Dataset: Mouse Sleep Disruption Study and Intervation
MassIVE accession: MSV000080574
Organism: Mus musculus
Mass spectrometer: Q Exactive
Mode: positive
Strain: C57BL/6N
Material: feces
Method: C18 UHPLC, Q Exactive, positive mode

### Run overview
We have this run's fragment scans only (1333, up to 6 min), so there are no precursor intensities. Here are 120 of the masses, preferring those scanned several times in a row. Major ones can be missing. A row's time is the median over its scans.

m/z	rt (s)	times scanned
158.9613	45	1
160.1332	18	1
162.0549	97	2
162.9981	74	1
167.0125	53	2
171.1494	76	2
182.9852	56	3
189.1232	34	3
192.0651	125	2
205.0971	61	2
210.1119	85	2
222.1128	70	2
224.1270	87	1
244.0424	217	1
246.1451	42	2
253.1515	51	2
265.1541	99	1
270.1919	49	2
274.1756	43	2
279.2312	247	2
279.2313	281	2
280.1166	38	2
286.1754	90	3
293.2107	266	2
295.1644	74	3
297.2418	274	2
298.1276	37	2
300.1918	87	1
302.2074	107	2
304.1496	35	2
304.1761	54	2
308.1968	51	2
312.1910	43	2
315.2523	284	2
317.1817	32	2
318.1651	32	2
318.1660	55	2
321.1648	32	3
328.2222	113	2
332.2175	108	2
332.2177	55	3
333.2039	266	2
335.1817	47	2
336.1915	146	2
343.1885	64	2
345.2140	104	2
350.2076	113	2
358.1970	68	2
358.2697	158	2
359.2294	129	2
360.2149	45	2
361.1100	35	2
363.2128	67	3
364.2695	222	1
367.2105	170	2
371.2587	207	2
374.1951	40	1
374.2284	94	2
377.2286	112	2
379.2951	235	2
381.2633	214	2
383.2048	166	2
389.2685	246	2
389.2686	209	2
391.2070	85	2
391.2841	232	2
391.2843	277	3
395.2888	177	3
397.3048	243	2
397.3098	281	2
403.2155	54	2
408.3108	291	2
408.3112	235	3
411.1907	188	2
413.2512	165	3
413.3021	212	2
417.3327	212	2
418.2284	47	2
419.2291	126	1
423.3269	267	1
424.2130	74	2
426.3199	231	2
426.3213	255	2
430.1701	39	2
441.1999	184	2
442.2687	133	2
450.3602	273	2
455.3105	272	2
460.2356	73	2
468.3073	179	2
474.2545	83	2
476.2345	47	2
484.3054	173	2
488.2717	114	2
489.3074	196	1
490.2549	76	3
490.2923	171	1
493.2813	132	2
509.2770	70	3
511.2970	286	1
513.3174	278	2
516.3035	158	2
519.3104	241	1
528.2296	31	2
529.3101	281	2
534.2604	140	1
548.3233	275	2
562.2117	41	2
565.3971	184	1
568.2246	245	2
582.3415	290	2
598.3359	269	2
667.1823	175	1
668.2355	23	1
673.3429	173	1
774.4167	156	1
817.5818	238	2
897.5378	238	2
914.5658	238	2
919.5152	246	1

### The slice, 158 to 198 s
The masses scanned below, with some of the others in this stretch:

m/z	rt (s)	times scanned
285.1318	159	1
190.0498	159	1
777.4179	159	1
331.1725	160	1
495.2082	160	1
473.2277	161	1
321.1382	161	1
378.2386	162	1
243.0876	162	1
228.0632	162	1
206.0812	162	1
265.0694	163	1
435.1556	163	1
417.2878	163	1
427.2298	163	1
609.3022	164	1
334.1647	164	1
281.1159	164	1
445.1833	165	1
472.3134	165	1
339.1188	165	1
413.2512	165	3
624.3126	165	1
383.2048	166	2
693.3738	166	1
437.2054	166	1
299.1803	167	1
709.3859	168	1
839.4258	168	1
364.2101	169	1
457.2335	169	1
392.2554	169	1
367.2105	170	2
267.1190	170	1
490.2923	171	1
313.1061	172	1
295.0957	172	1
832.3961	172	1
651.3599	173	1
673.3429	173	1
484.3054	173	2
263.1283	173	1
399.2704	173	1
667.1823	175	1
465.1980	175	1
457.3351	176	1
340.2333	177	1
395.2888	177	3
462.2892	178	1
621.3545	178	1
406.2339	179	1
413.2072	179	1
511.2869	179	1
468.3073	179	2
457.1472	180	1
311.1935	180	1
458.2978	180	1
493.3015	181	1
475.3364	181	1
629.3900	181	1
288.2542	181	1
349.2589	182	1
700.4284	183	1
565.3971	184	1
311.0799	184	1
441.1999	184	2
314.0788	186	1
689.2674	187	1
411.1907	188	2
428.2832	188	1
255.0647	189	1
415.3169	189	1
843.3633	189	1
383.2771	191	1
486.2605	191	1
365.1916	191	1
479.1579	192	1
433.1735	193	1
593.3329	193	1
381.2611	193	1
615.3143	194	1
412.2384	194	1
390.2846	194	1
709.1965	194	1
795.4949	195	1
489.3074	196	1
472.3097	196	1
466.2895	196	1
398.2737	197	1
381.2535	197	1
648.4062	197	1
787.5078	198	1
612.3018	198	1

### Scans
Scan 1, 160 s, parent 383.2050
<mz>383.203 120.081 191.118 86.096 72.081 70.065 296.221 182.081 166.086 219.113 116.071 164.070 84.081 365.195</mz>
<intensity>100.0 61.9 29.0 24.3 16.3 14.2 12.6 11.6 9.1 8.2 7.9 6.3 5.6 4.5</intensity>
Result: By mass alone: 116.071 C5H10NO2+, 86.096 C5H12N+, 84.081 C5H10N+, 72.081 C4H10N+, 70.065 C4H8N+. Commonly read as 86.096 (leucine or isoleucine immonium), 70.065 (proline immonium), though other structures fit. Ranked ion formulas (unconfirmed): C14H32N4O6P+, score 0.08.

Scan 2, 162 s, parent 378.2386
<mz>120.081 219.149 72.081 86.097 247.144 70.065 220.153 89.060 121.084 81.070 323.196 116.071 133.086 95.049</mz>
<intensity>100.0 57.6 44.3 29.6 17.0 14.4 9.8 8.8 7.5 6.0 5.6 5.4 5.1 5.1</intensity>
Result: Tentatively Phe-Leu-Val, CC(C)CC(NC(=O)C(N)Cc1ccccc1)C(=O)NC(C(=O)O)C(C)C or a related isomer (C20H31N3O4, [M+H]+). Confidence 0.52.
Peak assignments: m/z 70.065 C4H8N+ | m/z 72.081 C4H10N+ | m/z 81.070 C6H9+ | m/z 86.097 C5H12N+ | m/z 95.049 C6H7O+ | m/z 116.071 C5H10NO2+ | m/z 219.149 C13H19N2O+ | m/z 247.144 C14H19N2O2+ | m/z 323.196 C17H27N2O4+

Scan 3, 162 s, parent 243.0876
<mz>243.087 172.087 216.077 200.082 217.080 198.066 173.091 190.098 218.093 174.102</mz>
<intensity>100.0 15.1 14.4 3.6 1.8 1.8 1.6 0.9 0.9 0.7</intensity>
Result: Level 2: lumichrome | C12H10N4O2 | [M+H]+ | Cc1cc2nc3[nH]c(=O)[nH]c(=O)c3nc2cc1C. (Organoheterocyclic compounds > Pteridines and derivatives).
Peak assignments: m/z 172.087 C10H10N3+ | m/z 198.066 C11H8N3O+ | m/z 200.082 C11H10N3O+ | m/z 216.077 C11H10N3O2+ | m/z 243.087 C12H11N4O2+ precursor

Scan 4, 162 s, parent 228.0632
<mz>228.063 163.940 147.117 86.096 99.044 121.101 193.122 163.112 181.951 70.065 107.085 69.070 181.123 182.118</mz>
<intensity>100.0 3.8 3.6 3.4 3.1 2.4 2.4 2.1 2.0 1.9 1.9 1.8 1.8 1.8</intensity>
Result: Reads as iron adduct ion (FeC4H18N3O4+). This scan alone may not settle the call. Confidence 0.75.

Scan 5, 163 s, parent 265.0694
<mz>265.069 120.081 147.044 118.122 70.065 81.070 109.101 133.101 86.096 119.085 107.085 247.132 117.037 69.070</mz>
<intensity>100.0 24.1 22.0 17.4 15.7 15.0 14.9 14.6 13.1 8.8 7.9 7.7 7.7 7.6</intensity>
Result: Appears at about the same time as scan 3, and together they fit one molecule, C12H10N4O2, as [M+H]+ there and [M+Na]+ here. So this ion is probably C12H10N4NaO2+.

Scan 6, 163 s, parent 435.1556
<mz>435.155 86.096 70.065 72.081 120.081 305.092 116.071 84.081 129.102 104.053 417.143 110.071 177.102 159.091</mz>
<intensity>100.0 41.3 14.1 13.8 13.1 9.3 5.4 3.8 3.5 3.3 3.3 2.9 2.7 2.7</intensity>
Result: By mass alone: 159.091 C10H11N2+, 116.071 C5H10NO2+, 110.071 C5H8N3+, 86.096 C5H12N+, 84.081 C5H10N+, 72.081 C4H10N+, 70.065 C4H8N+. Commonly read as 86.096 (leucine or isoleucine immonium), 70.065 (proline immonium), though other structures fit. Ranked ion formulas (unconfirmed): C24H23N2O6+, score 0.45.

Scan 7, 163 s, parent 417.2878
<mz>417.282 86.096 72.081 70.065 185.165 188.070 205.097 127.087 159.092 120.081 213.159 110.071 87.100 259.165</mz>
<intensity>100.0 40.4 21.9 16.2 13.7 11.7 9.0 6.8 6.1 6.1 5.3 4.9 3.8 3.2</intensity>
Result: By mass alone: 159.092 C10H11N2+, 86.096 C5H12N+, 72.081 C4H10N+, 70.065 C4H8N+. Commonly read as 159.092 (tryptophan immonium), 86.096 (leucine or isoleucine immonium), 70.065 (proline immonium), though other structures fit. Ranked ion formulas (unconfirmed): C21H42N2O4P+, score 0.32.

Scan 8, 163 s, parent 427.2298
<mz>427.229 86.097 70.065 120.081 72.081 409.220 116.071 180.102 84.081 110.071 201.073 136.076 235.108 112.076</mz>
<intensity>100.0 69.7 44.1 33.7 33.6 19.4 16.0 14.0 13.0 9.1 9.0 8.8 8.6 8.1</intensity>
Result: Losses from the precursor: H2O to 409.220. By mass alone: 136.076 C8H10NO+, 116.071 C5H10NO2+, 110.071 C5H8N3+, 86.097 C5H12N+, 84.081 C5H10N+, 72.081 C4H10N+, 70.065 C4H8N+. Commonly read as 86.097 (leucine or isoleucine immonium), 84.081 (lysine or pipecolate immonium), 70.065 (proline immonium), though other structures fit. Ranked ion formulas (unconfirmed): C18H31N6O6+, score 0.46.

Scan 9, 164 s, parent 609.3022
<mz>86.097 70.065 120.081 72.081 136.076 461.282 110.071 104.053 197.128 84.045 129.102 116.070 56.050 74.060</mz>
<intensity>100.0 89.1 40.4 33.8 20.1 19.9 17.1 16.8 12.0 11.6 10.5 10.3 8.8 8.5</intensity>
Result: By mass alone: 116.070 C5H10NO2+, 110.071 C5H8N3+, 86.097 C5H12N+, 84.045 C4H6NO+, 74.060 C3H8NO+, 72.081 C4H10N+, 70.065 C4H8N+, 56.050 C3H6N+. Commonly read as 110.071 (histidine immonium), 86.097 (leucine or isoleucine immonium), 70.065 (proline immonium), though other structures fit.

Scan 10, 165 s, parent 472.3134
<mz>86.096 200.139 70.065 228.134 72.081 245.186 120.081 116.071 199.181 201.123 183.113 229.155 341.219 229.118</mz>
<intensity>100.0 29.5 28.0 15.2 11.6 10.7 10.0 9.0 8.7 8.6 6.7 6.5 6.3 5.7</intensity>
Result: Ion C22H42N5O6+, likely [M+H]+ of C22H41N5O6; structure open. Confidence 0.90.
Peak assignments: m/z 70.065 C4H8N+ | m/z 72.081 C4H10N+ | m/z 86.096 C5H12N+ | m/z 116.071 C5H10NO2+ | m/z 183.113 C9H15N2O2+ | m/z 199.181 C11H23N2O+ | m/z 200.139 C9H18N3O2+ | m/z 201.123 C9H17N2O3+ | m/z 228.134 C10H18N3O3+ | m/z 229.118 C10H17N2O4+ | m/z 229.155 C11H21N2O3+ | m/z 245.186 C12H25N2O3+ | m/z 341.219 C16H29N4O4+

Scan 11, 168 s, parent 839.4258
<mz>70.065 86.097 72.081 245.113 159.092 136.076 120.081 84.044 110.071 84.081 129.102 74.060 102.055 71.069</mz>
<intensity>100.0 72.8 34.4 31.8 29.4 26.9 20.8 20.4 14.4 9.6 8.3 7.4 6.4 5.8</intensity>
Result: Best ion formula, uncertain: C41H59N8O11+. Another ion of the same compound would help confirm this. Confidence 0.57.
Peak assignments: m/z 70.065 C4H8N+ | m/z 72.081 C4H10N+ | m/z 74.060 C3H8NO+ | m/z 84.044 C4H6NO+ | m/z 84.081 C5H10N+ | m/z 86.097 C5H12N+ | m/z 102.055 C4H8NO2+ | m/z 110.071 C5H8N3+ | m/z 129.102 C6H13N2O+ | m/z 136.076 C8H10NO+ | m/z 159.092 C10H11N2+ | m/z 245.113 C10H17N2O5+

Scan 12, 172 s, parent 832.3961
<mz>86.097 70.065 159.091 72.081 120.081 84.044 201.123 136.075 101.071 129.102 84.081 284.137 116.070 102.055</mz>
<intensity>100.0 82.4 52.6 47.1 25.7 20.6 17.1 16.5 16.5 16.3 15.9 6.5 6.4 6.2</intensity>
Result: By mass alone: 159.091 C10H11N2+, 129.102 C6H13N2O+, 116.070 C5H10NO2+, 102.055 C4H8NO2+, 101.071 C4H9N2O+, 86.097 C5H12N+, 84.081 C5H10N+, 84.044 C4H6NO+, 72.081 C4H10N+, 70.065 C4H8N+. Commonly read as 159.091 (tryptophan immonium), 86.097 (leucine or isoleucine immonium), 84.081 (lysine or pipecolate immonium), though other structures fit.

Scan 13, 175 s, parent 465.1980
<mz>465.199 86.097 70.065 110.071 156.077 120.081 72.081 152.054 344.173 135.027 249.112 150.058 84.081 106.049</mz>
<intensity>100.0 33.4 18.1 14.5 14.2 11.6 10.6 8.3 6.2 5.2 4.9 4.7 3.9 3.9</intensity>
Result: Ion C24H30N2NaO6+, likely [M+Na]+ of C24H30N2O6; structure open. Confidence 0.91. Class: Cinnamic acids and derivatives. Another ion of the same compound would help confirm this.
Peak assignments: m/z 70.065 C4H8N+ | m/z 72.081 C4H10N+ | m/z 84.081 C5H10N+ | m/z 86.097 C5H12N+ | m/z 249.112 C14H17O4+ | m/z 465.199 C24H30N2NaO6+ precursor

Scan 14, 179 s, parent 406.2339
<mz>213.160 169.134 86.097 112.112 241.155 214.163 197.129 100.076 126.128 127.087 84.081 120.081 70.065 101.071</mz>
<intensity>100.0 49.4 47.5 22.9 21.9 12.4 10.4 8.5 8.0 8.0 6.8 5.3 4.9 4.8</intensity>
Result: Ion C21H32N3O5+, likely [M+H]+ of C21H31N3O5; structure open. Confidence 0.96.
Peak assignments: m/z 70.065 C4H8N+ | m/z 84.081 C5H10N+ | m/z 86.097 C5H12N+ | m/z 100.076 C5H10NO+ | m/z 101.071 C4H9N2O+ | m/z 112.112 C7H14N+ | m/z 126.128 C8H16N+ | m/z 127.087 C6H11N2O+ | m/z 169.134 C9H17N2O+ | m/z 197.129 C10H17N2O2+ | m/z 213.160 C11H21N2O2+ | m/z 241.155 C12H21N2O3+

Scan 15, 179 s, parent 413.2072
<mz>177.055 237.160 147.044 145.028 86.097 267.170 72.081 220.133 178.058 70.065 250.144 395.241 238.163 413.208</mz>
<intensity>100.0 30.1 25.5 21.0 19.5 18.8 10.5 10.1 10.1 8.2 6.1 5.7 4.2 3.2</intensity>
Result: Ion C23H29N2O5+, likely [M+H]+ of C23H28N2O5; structure open. Confidence 0.98.
Peak assignments: m/z 70.065 C4H8N+ | m/z 72.081 C4H10N+ | m/z 86.097 C5H12N+ | m/z 145.028 C9H5O2+ | m/z 147.044 C9H7O2+ | m/z 177.055 C10H9O3+ | m/z 220.133 C13H18NO2+ | m/z 237.160 C13H21N2O2+ | m/z 250.144 C14H20NO3+ | m/z 267.170 C14H23N2O3+ | m/z 413.208 C23H29N2O5+ precursor
Possible structures for C23H28N2O5 [M+H]+ (probability): COc1cc(C=CC(=O)NCCCCNC(=O)CCc2ccc(O)cc2)ccc1O (in silico) 0.16 | none of these 0.84

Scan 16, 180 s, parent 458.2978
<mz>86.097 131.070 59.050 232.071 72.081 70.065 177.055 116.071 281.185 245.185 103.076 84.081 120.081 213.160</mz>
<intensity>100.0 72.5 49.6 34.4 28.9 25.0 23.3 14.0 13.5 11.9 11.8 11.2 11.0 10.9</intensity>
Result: By mass alone: 116.071 C5H10NO2+, 103.076 C5H11O2+, 86.097 C5H12N+, 84.081 C5H10N+, 72.081 C4H10N+, 70.065 C4H8N+, 59.050 C3H7O+. Commonly read as 86.097 (leucine or isoleucine immonium), 70.065 (proline immonium), though other structures fit.

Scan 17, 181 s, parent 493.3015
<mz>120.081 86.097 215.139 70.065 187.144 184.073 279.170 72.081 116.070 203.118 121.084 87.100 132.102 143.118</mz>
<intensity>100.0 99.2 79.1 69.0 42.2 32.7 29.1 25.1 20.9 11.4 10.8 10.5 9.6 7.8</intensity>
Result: By mass alone: 116.070 C5H10NO2+, 86.097 C5H12N+, 72.081 C4H10N+, 70.065 C4H8N+. Commonly read as 70.065 (proline immonium), though other structures fit. Ranked ion formulas (unconfirmed): C25H41N4O6+, score 0.14.

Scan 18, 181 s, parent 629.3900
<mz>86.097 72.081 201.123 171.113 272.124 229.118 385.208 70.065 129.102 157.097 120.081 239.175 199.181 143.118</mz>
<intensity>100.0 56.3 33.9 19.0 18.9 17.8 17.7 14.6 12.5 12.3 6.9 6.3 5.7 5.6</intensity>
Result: Ion C29H53N6O9+, likely [M+H]+ of C29H52N6O9; structure open. Confidence 0.91.
Peak assignments: m/z 70.065 C4H8N+ | m/z 72.081 C4H10N+ | m/z 86.097 C5H12N+ | m/z 129.102 C6H13N2O+ | m/z 143.118 C7H15N2O+ | m/z 157.097 C7H13N2O2+ | m/z 171.113 C8H15N2O2+ | m/z 199.181 C11H23N2O+ | m/z 201.123 C9H17N2O3+ | m/z 229.118 C10H17N2O4+ | m/z 239.175 C13H23N2O2+ | m/z 272.124 C11H18N3O5+ | m/z 385.208 C17H29N4O6+

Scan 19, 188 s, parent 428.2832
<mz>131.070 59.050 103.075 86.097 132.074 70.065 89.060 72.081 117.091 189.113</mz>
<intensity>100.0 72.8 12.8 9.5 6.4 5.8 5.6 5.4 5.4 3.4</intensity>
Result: Ion C19H42NO9+, likely [M+NH4]+ of C19H38O9; structure open. Confidence 0.86.
Peak assignments: m/z 59.050 C3H7O+ | m/z 89.060 C4H9O2+ | m/z 103.075 C5H11O2+ | m/z 117.091 C6H13O2+ | m/z 131.070 C6H11O3+

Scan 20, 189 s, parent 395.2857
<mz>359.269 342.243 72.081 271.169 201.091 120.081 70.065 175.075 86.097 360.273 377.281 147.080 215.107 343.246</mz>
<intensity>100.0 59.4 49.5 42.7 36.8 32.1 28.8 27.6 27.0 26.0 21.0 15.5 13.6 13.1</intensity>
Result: By mass alone: 86.097 C5H12N+, 72.081 C4H10N+, 70.065 C4H8N+. Commonly read as 86.097 (leucine or isoleucine immonium), 70.065 (proline immonium), though other structures fit.

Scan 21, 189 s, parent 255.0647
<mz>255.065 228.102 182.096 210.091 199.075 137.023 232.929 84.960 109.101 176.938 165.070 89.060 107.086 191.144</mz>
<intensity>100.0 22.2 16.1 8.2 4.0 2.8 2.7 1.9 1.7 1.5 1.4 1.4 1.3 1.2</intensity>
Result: Ion C15H11O4+, likely [M+H]+ of C15H10O4; structure open.

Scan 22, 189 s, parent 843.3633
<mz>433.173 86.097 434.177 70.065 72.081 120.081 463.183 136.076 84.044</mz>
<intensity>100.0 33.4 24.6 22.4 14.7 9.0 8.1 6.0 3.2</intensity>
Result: By mass alone: 86.097 C5H12N+, 72.081 C4H10N+, 70.065 C4H8N+. Commonly read as 86.097 (leucine or isoleucine immonium), 70.065 (proline immonium), though other structures fit.

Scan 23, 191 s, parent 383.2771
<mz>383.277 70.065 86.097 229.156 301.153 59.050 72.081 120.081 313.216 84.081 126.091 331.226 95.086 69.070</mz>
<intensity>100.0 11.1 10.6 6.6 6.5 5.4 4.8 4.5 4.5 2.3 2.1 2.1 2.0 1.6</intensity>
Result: By mass alone: 95.086 C7H11+, 86.097 C5H12N+, 84.081 C5H10N+, 72.081 C4H10N+, 70.065 C4H8N+, 69.070 C5H9+, 59.050 C3H7O+. Commonly read as 86.097 (leucine or isoleucine immonium), 84.081 (lysine or pipecolate immonium), 70.065 (proline immonium), though other structures fit.

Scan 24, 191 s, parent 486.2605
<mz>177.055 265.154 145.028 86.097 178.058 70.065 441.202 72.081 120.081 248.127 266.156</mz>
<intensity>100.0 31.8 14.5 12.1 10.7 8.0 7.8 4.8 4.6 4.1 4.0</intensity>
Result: By mass alone: 86.097 C5H12N+, 70.065 C4H8N+. Ranked ion formulas (unconfirmed): C26H36N3O6+, score 0.09.

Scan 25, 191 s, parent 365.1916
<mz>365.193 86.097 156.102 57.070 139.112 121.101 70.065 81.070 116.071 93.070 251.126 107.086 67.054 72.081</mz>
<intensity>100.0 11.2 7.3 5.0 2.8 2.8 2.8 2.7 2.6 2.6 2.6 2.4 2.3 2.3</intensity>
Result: By mass alone: 156.102 C8H14NO2+, 139.112 C9H15O+, 121.101 C9H13+, 116.071 C5H10NO2+, 107.086 C8H11+, 93.070 C7H9+, 86.097 C5H12N+, 81.070 C6H9+, 72.081 C4H10N+, 70.065 C4H8N+, 67.054 C5H7+, 57.070 C4H9+. Commonly read as 86.097 (leucine or isoleucine immonium), 70.065 (proline immonium), though other structures fit.

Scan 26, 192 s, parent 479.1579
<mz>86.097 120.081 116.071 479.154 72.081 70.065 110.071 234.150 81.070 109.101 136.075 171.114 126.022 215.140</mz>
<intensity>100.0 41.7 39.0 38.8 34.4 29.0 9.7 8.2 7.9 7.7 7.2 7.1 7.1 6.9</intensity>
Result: [M+K]+ of C24H28N2O6, probably Diferuloyl putrescine, COc1cc(C=CC(=O)NCCCCNC(=O)C=Cc2ccc(O)c(OC)c2)ccc1O. Confidence 0.85. Class: Cinnamic acids and derivatives. Another ion of the same compound would help confirm this.
Peak assignments: m/z 70.065 C4H8N+ | m/z 72.081 C4H10N+ | m/z 81.070 C6H9+ | m/z 86.097 C5H12N+ | m/z 109.101 C8H13+ | m/z 116.071 C5H10NO2+ | m/z 136.075 C8H10NO+ | m/z 171.114 C8H15N2O2+ | m/z 479.154 C24H28KN2O6+ precursor

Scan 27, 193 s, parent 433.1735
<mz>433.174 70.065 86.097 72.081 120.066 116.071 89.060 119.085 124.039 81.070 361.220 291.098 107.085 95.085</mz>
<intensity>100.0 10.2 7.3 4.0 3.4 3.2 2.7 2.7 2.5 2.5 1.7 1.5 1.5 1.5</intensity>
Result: Tentatively COc1cc(C=CC(=O)NCCCCNC(=O)C=Cc2ccc(O)cc2)ccc1O (C23H26N2O5, [M+Na]+). Confidence 0.66. Class: Cinnamic acids and derivatives. Another ion of the same compound would help confirm this.
Peak assignments: m/z 70.065 C4H8N+ | m/z 72.081 C4H10N+ | m/z 81.070 C6H9+ | m/z 86.097 C5H12N+ | m/z 95.085 C7H11+ | m/z 107.085 C8H11+ | m/z 116.071 C5H10NO2+ | m/z 119.085 C9H11+ | m/z 124.039 C6H6NO2+ | m/z 433.174 C23H26N2NaO5+ precursor

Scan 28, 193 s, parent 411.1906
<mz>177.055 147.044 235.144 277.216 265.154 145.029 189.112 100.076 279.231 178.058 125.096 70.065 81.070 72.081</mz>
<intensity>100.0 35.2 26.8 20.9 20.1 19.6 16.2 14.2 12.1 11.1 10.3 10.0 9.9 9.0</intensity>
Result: Tentatively COc1cc(C=CC(=O)NCCCCNC(=O)C=Cc2ccc(O)cc2)ccc1O (C23H26N2O5, [M+H]+). Confidence 0.69. Class: Cinnamic acids and derivatives.
Peak assignments: m/z 70.065 C4H8N+ | m/z 72.081 C4H10N+ | m/z 81.070 C6H9+ | m/z 100.076 C5H10NO+ | m/z 125.096 C8H13O+ | m/z 145.029 C9H5O2+ | m/z 147.044 C9H7O2+ | m/z 177.055 C10H9O3+ | m/z 189.112 C9H17O4+ | m/z 235.144 C13H19N2O2+ | m/z 265.154 C14H21N2O3+
Possible structures for C23H26N2O5 [M+H]+ (probability): COc1cc(C=CC(=O)NCCCCNC(=O)C=Cc2ccc(O)cc2)ccc1O 0.69 | Coumaroyl feruloylputrescine, COc1cc(C=CC(=O)N(CCCCN)C(=O)C=Cc2ccc(O)cc2)ccc1O 0.04 | none of these 0.27

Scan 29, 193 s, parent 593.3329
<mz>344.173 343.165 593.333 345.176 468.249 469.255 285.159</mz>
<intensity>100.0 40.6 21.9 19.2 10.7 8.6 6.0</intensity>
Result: Ion C33H45N4O6+, likely [M+H]+ of C33H44N4O6; structure open. Confidence 0.74. Class: Tetrapyrroles and derivatives.
Peak assignments: m/z 285.159 C17H21N2O2+ | m/z 343.165 C19H23N2O4+ | m/z 344.173 C19H24N2O4+• | m/z 468.249 C26H34N3O5+ | m/z 593.333 C33H45N4O6+ precursor
Possible structures for C33H44N4O6 [M+H]+ (probability): CCC1=C(C)C(Cc2[nH]c(C=C3N=C(CC4NC(=O)C(C)C4CC)C(C)=C3CCC(=O)O)c(CCC(=O)O)c2C)NC1=O (in silico) 0.16 | none of these 0.84

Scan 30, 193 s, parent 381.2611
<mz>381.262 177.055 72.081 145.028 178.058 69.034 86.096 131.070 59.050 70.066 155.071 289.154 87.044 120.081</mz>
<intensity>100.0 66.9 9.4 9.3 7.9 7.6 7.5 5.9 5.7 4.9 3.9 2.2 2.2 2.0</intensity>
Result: By mass alone: 155.071 C8H11O3+, 131.070 C6H11O3+, 86.096 C5H12N+, 72.081 C4H10N+, 70.066 C4H8N+, 69.034 C4H5O+, 59.050 C3H7O+.

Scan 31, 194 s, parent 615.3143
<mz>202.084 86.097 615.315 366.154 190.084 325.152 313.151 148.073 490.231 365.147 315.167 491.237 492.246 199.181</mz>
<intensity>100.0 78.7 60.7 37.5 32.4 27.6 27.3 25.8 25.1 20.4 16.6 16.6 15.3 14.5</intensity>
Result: Elutes with scan 29, and together they fit one molecule, C33H44N4O6, as [M+H]+ there and [M+Na]+ here. Tentatively Urobilinogen, CCC1=C(C)C(Cc2[nH]c(Cc3[nH]c(CC4NC(=O)C(C)=C4CC)c(C)c3CCC(=O)O)c(CCC(=O)O)c2C)NC1=O (C33H44N4O6, [M+Na]+). Confidence 0.63. Class: Tetrapyrroles and derivatives.
Peak assignments: m/z 86.097 C5H12N+ | m/z 148.073 C7H11NNaO+ | m/z 190.084 C9H13NNaO2+ | m/z 199.181 C11H23N2O+ | m/z 202.084 C10H13NNaO2+ | m/z 490.231 C26H33N3NaO5+ | m/z 491.237 C26H34N3NaO5+• | m/z 492.246 C26H35N3NaO5+ | m/z 615.315 C33H44N4NaO6+ precursor
Possible structures for C33H44N4O6 [M+Na]+ (probability): Urobilinogen, CCC1=C(C)C(Cc2[nH]c(Cc3[nH]c(CC4NC(=O)C(C)=C4CC)c(C)c3CCC(=O)O)c(CCC(=O)O)c2C)NC1=O 0.63 | CCC1=C(C)C(Cc2[nH]c(Cc3[nH]c(CC4NC(=O)C(CC)=C4C)c(C)c3CCC(=O)O)c(CCC(=O)O)c2C)NC1=O 0.04 | none of these 0.33

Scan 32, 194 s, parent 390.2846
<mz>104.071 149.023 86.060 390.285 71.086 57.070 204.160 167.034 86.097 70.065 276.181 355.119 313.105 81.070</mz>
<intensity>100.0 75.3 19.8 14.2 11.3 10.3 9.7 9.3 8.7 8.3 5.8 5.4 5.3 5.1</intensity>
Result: By mass alone: 104.071 C4H10NO2+, 86.097 C5H12N+, 86.060 C4H8NO+, 81.070 C6H9+, 71.086 C5H11+, 70.065 C4H8N+, 57.070 C4H9+.

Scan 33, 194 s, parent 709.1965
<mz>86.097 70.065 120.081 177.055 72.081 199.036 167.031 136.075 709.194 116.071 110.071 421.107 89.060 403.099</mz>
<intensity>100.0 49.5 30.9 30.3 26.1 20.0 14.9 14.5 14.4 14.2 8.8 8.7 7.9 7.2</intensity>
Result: By mass alone: 116.071 C5H10NO2+, 89.060 C4H9O2+, 86.097 C5H12N+, 72.081 C4H10N+, 70.065 C4H8N+. Commonly read as 86.097 (leucine or isoleucine immonium), 70.065 (proline immonium), though other structures fit.

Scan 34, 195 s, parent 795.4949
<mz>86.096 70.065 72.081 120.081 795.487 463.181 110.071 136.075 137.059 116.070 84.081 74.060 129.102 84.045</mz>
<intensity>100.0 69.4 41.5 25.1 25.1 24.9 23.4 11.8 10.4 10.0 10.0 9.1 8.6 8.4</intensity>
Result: By mass alone: 116.070 C5H10NO2+, 110.071 C5H8N3+, 86.096 C5H12N+, 84.081 C5H10N+, 84.045 C4H6NO+, 74.060 C3H8NO+, 72.081 C4H10N+, 70.065 C4H8N+. Commonly read as 110.071 (histidine immonium), 86.096 (leucine or isoleucine immonium), 70.065 (proline immonium), though other structures fit.

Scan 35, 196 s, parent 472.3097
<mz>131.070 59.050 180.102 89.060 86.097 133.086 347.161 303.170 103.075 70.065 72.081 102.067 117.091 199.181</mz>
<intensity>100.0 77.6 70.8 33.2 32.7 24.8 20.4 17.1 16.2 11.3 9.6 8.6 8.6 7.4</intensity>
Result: Best ion formula, uncertain: C21H46NO10+. This scan alone may not settle the call. Confidence 0.75.
Peak assignments: m/z 59.050 C3H7O+ | m/z 89.060 C4H9O2+ | m/z 103.075 C5H11O2+ | m/z 117.091 C6H13O2+ | m/z 131.070 C6H11O3+ | m/z 133.086 C6H13O3+ | m/z 180.102 C10H14NO2+

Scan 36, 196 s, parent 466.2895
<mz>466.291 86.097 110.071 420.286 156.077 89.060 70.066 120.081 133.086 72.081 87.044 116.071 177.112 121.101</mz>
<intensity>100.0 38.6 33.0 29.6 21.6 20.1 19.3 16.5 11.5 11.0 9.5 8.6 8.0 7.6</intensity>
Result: Best ion formula, uncertain: C24H40N3O6+. Another ion of the same compound would help confirm this. Confidence 0.52.
Peak assignments: m/z 70.066 C4H8N+ | m/z 72.081 C4H10N+ | m/z 86.097 C5H12N+ | m/z 87.044 C4H7O2+ | m/z 110.071 C5H8N3+ | m/z 116.071 C5H10NO2+ | m/z 121.101 C9H13+ | m/z 156.077 C6H10N3O2+ | m/z 420.286 C23H38N3O4+ | m/z 466.291 C24H40N3O6+ precursor

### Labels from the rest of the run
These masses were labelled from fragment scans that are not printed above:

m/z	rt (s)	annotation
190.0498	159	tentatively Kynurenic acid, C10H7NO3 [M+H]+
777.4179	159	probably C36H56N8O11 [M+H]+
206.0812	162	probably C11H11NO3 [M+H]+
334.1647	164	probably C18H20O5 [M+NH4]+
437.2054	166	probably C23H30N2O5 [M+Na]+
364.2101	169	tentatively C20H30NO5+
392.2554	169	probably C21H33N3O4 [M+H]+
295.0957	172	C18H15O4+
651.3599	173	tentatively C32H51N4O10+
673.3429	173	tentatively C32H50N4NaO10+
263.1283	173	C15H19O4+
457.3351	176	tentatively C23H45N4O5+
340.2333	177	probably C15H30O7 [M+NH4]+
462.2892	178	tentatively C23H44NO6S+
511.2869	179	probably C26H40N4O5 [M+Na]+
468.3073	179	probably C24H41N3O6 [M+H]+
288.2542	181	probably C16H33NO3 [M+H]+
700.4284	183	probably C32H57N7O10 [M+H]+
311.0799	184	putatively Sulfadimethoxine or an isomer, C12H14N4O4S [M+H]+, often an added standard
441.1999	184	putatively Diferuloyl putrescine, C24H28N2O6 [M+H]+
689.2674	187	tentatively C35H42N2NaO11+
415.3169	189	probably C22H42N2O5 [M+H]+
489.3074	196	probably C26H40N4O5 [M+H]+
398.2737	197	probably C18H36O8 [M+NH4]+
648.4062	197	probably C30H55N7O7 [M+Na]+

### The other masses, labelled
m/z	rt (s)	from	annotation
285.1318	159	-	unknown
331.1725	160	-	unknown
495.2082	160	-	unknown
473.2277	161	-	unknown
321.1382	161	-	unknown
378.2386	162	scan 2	tentatively Phe-Leu-Val or an isomer, C20H31N3O4 [M+H]+
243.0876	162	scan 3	putatively lumichrome, C12H10N4O2 [M+H]+
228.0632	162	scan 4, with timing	probably [M+Na]+ of the molecule that gives 206.0812 (C11H11NO3)
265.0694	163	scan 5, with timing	probably [M+Na]+ of the molecule that gives 243.0876 (putatively lumichrome)
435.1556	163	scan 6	unknown
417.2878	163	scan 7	unknown
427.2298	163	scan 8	unknown
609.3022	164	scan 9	unknown
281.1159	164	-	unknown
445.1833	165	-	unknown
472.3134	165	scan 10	probably C22H41N5O6 [M+H]+
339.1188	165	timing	probably [M+Na]+ of the molecule that gives 334.1647 (C18H20O5)
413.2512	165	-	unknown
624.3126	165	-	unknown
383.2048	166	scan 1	unknown
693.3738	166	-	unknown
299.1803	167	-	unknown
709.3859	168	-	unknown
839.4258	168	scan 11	tentatively C41H59N8O11+
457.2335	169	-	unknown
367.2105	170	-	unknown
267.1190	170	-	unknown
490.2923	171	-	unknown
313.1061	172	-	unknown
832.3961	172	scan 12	unknown
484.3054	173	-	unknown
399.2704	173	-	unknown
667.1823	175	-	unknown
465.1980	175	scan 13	probably C24H30N2O6 [M+Na]+
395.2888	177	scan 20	unknown
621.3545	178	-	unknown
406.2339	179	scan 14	probably C21H31N3O5 [M+H]+
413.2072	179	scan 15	probably C23H28N2O5 [M+H]+
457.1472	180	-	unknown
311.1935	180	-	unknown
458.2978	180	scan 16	unknown
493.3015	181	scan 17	unknown
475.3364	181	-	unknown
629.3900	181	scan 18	probably C29H52N6O9 [M+H]+
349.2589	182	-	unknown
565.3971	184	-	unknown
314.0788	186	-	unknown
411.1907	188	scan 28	tentatively COc1cc(C=CC(=O)NCCCCNC(=O)C=Cc2ccc(O)cc2)ccc1O, C23H26N2O5 [M+H]+
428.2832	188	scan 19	probably C19H38O9 [M+NH4]+
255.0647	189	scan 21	probably C15H10O4 [M+H]+
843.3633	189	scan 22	unknown
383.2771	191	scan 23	unknown
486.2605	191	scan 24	unknown
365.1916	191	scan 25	unknown
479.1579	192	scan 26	likely Diferuloyl putrescine, C24H28N2O6 [M+K]+
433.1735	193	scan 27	tentatively COc1cc(C=CC(=O)NCCCCNC(=O)C=Cc2ccc(O)cc2)ccc1O, C23H26N2O5 [M+Na]+
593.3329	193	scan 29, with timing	probably [M+H]+ of the molecule that gives 615.3143 (tentatively Urobilinogen)
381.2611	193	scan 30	unknown
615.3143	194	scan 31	tentatively Urobilinogen, C33H44N4O6 [M+Na]+
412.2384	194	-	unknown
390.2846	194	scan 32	unknown
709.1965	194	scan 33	unknown
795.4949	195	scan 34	unknown
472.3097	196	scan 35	tentatively C21H46NO10+
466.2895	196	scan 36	tentatively C24H40N3O6+
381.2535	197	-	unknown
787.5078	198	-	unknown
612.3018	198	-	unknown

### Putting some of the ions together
- At 162 s, 2 masses probably come from one molecule, putatively lumichrome (C12H10N4O2): 243.0876 [M+H]+ and 265.0694 [M+Na]+.
- At 162 s, 2 masses probably come from one molecule, C11H11NO3: 206.0812 [M+H]+ and 228.0632 [M+Na]+.
- At 164 s, 2 masses probably come from one molecule, C18H20O5: 334.1647 [M+NH4]+ and 339.1188 [M+Na]+.
- At 194 s, 2 masses probably come from one molecule, tentatively Urobilinogen (C33H44N4O6): 615.3143 [M+Na]+ and 593.3329 [M+H]+.